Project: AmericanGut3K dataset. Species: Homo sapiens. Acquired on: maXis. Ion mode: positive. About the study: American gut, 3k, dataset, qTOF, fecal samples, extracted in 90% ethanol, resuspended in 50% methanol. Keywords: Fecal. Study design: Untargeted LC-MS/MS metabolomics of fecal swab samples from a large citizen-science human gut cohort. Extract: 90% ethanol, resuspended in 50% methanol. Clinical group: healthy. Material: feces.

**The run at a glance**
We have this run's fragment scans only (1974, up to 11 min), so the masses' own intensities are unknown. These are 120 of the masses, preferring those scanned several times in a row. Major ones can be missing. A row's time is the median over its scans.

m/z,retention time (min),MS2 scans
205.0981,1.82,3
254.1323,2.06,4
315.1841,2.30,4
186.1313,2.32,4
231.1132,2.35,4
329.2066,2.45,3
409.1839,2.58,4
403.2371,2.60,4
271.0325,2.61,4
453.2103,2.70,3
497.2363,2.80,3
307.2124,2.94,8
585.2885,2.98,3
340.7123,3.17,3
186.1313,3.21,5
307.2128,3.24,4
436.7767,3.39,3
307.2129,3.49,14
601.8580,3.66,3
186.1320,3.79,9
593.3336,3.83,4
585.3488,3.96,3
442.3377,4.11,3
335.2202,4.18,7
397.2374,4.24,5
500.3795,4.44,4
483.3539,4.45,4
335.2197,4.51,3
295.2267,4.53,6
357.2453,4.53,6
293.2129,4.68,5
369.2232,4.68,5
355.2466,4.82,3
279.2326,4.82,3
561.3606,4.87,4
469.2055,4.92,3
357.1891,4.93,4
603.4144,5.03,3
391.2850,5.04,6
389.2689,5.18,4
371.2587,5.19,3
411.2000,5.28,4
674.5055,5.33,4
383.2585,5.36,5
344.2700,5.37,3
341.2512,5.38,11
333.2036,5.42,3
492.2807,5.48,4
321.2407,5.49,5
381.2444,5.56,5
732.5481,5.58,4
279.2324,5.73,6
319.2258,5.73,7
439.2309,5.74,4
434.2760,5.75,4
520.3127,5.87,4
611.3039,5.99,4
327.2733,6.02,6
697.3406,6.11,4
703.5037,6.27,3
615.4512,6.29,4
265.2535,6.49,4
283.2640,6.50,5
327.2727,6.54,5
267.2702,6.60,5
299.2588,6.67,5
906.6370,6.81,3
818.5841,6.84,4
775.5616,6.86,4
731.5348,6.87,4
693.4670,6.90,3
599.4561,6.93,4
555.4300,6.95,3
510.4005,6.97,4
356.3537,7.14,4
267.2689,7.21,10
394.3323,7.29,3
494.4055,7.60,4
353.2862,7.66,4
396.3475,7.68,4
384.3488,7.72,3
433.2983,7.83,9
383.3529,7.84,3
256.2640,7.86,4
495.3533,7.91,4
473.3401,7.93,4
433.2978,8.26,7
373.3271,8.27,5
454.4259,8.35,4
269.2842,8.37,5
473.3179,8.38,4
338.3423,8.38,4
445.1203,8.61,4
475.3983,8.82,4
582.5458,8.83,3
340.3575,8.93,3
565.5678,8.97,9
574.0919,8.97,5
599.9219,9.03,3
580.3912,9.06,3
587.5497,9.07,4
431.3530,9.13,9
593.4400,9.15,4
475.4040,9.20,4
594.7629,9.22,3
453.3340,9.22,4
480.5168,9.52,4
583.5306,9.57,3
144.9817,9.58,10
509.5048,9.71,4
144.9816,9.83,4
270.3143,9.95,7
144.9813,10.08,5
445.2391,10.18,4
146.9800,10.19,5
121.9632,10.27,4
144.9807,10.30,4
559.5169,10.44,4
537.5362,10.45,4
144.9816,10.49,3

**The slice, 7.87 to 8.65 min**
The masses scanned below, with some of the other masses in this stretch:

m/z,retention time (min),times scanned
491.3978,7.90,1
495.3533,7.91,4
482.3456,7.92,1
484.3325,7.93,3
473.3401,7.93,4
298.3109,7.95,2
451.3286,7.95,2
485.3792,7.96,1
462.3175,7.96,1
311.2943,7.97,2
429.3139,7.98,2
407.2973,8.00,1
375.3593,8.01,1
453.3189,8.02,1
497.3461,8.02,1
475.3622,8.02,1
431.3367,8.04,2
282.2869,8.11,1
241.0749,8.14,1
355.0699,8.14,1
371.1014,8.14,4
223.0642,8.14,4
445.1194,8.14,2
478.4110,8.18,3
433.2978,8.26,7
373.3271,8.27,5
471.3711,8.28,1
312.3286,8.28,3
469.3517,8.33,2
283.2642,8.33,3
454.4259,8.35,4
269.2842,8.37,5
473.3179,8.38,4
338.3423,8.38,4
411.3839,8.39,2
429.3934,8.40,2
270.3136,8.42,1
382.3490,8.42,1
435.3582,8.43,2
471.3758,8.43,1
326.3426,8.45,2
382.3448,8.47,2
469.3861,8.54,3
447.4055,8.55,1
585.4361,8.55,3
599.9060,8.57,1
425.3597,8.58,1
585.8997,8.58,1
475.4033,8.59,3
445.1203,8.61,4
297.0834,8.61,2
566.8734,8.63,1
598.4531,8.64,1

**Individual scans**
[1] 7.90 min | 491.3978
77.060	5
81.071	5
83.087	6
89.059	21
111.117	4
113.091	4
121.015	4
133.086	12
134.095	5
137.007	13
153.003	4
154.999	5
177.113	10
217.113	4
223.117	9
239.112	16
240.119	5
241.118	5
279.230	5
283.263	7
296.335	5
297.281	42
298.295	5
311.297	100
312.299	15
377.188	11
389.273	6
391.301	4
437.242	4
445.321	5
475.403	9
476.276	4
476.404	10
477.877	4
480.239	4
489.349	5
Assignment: Low-mass fragments fit 89.059 C4H9O2+, 77.060 C3H9O2+.

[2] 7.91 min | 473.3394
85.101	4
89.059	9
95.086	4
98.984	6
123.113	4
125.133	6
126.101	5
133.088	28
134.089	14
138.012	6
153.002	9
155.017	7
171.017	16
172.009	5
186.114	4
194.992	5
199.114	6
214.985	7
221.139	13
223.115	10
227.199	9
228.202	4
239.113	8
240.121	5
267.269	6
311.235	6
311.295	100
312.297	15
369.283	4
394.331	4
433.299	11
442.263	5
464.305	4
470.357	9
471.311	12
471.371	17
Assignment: Low-mass fragments fit 125.133 C9H17+, 89.059 C4H9O2+.

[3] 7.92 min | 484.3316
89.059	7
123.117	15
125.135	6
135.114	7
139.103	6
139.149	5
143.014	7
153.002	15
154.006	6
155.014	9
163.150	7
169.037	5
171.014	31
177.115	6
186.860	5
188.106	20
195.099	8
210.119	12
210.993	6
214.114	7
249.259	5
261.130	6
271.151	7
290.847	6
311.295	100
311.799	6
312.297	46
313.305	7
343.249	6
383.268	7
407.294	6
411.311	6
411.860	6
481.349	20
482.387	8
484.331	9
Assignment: Low-mass fragments fit 123.117 C9H15+, 89.059 C4H9O2+.

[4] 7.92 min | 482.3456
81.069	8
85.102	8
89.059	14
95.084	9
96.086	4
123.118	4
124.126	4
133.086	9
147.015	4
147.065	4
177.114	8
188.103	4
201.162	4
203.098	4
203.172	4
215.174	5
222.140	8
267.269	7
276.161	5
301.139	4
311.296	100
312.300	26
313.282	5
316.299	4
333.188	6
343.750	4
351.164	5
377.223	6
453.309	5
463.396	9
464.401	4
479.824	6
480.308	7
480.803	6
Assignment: Low-mass fragments fit 133.086 C6H13O3+, 89.059 C4H9O2+, 85.102 C6H13+, 81.069 C6H9+. Tentative formulas, best first: C27H48NO6+ 0.21.

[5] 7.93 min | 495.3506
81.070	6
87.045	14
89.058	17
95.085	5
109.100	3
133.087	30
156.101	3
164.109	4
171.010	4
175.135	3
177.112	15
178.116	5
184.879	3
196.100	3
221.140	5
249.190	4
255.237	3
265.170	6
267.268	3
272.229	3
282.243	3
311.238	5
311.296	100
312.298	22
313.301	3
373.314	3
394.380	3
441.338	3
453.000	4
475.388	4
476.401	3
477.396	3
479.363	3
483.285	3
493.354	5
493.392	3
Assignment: Low-mass fragments fit 87.045 C4H7O2+, 81.070 C6H9+.

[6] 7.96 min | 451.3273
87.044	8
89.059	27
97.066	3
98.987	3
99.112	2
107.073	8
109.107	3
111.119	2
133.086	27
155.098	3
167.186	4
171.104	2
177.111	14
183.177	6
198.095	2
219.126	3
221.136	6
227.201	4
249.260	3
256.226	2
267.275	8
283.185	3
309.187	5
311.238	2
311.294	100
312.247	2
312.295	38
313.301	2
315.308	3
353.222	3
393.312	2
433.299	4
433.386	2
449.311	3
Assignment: Low-mass fragments fit 89.059 C4H9O2+, 87.044 C4H7O2+.

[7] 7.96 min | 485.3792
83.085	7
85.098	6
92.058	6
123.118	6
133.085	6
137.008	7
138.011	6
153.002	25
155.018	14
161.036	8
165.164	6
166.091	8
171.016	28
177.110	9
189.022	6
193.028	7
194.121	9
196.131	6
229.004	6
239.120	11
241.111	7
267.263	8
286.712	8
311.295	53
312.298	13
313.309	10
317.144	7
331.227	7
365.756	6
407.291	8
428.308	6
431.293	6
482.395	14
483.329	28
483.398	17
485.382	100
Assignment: Ion formula probably C26H54NaO6+. This ion alone may not settle the call.

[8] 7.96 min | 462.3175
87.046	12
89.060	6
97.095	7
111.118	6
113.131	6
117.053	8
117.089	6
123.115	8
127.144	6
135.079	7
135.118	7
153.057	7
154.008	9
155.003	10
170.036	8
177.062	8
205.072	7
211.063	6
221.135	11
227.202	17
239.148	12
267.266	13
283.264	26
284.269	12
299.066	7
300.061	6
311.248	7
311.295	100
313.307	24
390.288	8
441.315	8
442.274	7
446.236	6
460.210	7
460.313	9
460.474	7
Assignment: Low-mass fragments fit 135.118 C10H15+, 117.053 C5H9O3+, 89.060 C4H9O2+.

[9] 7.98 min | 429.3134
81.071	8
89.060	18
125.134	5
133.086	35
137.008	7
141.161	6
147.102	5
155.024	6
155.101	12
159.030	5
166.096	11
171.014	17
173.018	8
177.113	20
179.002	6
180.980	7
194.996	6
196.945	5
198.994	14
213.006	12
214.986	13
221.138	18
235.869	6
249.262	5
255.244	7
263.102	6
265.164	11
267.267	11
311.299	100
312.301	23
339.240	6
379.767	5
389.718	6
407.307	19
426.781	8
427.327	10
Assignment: Low-mass fragments fit 133.086 C6H13O3+, 89.060 C4H9O2+, 81.071 C6H9+.

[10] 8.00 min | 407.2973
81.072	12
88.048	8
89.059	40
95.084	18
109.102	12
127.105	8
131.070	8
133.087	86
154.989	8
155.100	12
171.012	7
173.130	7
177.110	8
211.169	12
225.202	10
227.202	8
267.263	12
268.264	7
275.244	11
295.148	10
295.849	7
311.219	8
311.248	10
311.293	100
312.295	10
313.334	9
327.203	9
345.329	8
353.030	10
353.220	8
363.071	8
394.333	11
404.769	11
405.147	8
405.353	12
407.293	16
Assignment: Ion formula probably C21H43O7+. This scan alone may not settle the call.

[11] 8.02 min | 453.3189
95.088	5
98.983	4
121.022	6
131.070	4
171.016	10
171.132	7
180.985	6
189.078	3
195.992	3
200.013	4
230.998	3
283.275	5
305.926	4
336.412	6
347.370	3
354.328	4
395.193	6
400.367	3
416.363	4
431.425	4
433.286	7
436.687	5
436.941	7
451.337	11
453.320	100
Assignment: Ion formula probably C24H46NaO6+. This scan alone may not settle the call.

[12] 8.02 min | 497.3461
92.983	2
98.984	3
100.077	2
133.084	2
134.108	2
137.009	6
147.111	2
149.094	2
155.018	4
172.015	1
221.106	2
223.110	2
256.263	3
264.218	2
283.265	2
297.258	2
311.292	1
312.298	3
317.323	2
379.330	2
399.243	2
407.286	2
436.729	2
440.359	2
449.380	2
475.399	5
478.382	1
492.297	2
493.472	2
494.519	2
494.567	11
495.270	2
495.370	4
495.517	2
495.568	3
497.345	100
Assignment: Ion formula probably C28H49O7+. This scan alone may not settle the call.

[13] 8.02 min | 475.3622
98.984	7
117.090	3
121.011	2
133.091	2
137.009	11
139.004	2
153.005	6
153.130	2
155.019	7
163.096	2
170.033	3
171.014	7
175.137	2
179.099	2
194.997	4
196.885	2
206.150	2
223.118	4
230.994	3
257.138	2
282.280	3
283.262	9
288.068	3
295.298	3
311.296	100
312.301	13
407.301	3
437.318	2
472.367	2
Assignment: Ion formula probably C26H51O7+. Estimated probability 0.82.
Chance of each structure for C26H50O7 [M+H]+: 2-[2-[2-(2-octadecanoyloxyethoxy)ethoxy]ethoxy]acetic acid, CCCCCCCCCCCCCCCCCC(=O)OCCOCCOCCOCC(=O)O, p=0.09; CCCCCCCCCCCCCCCC(CC(=O)OCC)OC1OC(C)C(O)C(O)C1O, p=0.05; other, p=0.86
Peaks: 137.009 = C3H5O6+; 283.262 = C18H35O2+; 311.296 = C20H39O2+

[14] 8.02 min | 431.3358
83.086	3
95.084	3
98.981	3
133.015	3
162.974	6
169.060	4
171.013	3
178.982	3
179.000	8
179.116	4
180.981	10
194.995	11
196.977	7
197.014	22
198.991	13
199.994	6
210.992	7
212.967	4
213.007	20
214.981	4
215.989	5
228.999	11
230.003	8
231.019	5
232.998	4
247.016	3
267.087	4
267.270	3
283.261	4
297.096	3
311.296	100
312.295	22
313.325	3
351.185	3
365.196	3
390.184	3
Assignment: The ion is C24H47O6+. This scan alone may not settle the call. Estimated probability 0.94.
Peaks: 311.296 = C20H39O2+

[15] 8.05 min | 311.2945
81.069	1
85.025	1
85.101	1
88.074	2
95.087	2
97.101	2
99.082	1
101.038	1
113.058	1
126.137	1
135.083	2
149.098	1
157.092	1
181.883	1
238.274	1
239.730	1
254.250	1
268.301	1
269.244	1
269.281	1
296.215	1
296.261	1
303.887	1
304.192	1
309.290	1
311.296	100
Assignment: Ion formula probably C20H39O2+. This scan alone may not settle the call.

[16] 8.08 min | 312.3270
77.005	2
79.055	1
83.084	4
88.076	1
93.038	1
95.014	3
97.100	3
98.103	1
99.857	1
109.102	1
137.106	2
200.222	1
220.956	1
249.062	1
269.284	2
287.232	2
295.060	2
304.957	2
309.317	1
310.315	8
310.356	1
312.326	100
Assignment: Ion formula probably C20H42NO+. This scan alone may not settle the call.

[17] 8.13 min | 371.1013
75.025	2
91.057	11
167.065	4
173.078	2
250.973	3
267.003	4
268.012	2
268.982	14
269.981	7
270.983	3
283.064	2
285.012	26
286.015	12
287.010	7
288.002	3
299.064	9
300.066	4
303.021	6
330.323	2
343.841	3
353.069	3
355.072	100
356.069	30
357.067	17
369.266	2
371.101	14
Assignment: Reads as siloxane background ion. Estimated probability 0.95.

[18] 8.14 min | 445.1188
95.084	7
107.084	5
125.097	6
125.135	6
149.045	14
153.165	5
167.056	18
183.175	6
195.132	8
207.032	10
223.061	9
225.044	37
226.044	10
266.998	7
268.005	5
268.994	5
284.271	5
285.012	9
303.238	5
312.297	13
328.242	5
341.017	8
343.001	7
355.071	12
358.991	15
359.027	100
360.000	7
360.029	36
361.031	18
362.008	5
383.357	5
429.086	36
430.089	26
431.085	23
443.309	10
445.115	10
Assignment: Reads as siloxane background ion. Estimated probability 0.95.

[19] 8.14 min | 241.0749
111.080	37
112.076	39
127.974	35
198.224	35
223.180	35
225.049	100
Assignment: Ion formula probably C9H21OS3+. This ion alone may not settle the call.

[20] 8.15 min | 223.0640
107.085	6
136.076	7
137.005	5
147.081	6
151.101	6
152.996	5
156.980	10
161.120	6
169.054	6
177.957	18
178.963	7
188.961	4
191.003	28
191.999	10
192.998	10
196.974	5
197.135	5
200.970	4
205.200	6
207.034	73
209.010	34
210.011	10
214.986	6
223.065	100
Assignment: Ion formula probably C9H19S3+. This scan alone may not settle the call.

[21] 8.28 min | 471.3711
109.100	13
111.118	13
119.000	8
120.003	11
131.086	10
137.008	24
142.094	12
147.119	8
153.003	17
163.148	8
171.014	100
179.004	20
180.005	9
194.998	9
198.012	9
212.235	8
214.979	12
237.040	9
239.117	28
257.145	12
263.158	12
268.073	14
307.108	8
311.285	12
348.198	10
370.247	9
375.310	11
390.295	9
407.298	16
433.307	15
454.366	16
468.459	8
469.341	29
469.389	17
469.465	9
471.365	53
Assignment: Low-mass fragments fit 163.148 C12H19+, 131.086 C10H11+.

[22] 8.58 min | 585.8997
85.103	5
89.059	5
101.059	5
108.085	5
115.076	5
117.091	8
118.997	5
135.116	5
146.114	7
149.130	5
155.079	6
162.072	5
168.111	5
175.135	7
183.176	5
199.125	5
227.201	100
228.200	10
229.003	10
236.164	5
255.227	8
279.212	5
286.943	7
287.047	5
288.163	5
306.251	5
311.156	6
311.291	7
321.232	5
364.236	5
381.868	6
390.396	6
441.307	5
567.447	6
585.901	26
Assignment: Low-mass fragments fit 135.116 C10H15+, 117.091 C6H13O2+, 115.076 C6H11O2+, 89.059 C4H9O2+.

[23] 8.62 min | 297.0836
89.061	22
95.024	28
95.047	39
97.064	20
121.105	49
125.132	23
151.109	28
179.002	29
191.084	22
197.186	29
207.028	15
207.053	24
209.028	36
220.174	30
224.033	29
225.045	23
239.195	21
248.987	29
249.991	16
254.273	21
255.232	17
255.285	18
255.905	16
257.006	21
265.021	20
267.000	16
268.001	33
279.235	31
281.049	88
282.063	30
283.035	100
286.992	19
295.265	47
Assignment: Low-mass fragments fit 95.024 C4H3N2O+.

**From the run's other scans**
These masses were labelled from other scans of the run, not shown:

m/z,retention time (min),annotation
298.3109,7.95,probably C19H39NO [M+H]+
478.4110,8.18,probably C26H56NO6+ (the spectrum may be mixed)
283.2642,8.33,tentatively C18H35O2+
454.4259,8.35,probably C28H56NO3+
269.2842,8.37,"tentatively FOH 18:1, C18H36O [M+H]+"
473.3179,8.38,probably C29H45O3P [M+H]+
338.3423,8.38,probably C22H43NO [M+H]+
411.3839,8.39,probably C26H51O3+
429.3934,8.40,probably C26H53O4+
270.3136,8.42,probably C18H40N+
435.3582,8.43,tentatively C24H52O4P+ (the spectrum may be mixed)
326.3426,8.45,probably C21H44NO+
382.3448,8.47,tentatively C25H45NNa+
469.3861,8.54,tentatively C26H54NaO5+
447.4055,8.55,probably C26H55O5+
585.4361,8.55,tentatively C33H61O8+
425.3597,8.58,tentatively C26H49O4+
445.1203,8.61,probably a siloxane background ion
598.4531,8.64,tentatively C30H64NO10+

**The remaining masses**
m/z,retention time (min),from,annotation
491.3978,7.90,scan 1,not assigned
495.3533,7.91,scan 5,not assigned
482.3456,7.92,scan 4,not assigned
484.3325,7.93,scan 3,not assigned
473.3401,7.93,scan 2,not assigned
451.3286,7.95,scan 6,not assigned
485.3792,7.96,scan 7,tentatively C26H54NaO6+
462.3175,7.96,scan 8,not assigned
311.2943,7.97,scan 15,tentatively C20H39O2+
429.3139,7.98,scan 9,not assigned
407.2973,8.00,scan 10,tentatively C21H43O7+
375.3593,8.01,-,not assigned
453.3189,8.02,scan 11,tentatively C24H46NaO6+
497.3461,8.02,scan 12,tentatively C28H49O7+
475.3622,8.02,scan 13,tentatively C26H51O7+
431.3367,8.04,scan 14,probably C24H47O6+
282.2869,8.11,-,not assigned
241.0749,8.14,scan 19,tentatively C9H21OS3+
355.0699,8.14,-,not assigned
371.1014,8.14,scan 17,probably a siloxane background ion
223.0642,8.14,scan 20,tentatively C9H19S3+
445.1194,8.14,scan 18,probably a siloxane background ion
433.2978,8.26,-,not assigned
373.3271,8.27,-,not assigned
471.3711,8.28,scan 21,not assigned
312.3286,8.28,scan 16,tentatively C20H42NO+
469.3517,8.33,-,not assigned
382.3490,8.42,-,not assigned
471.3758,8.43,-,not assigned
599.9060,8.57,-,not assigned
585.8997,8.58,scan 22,not assigned
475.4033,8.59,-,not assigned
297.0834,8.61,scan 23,not assigned
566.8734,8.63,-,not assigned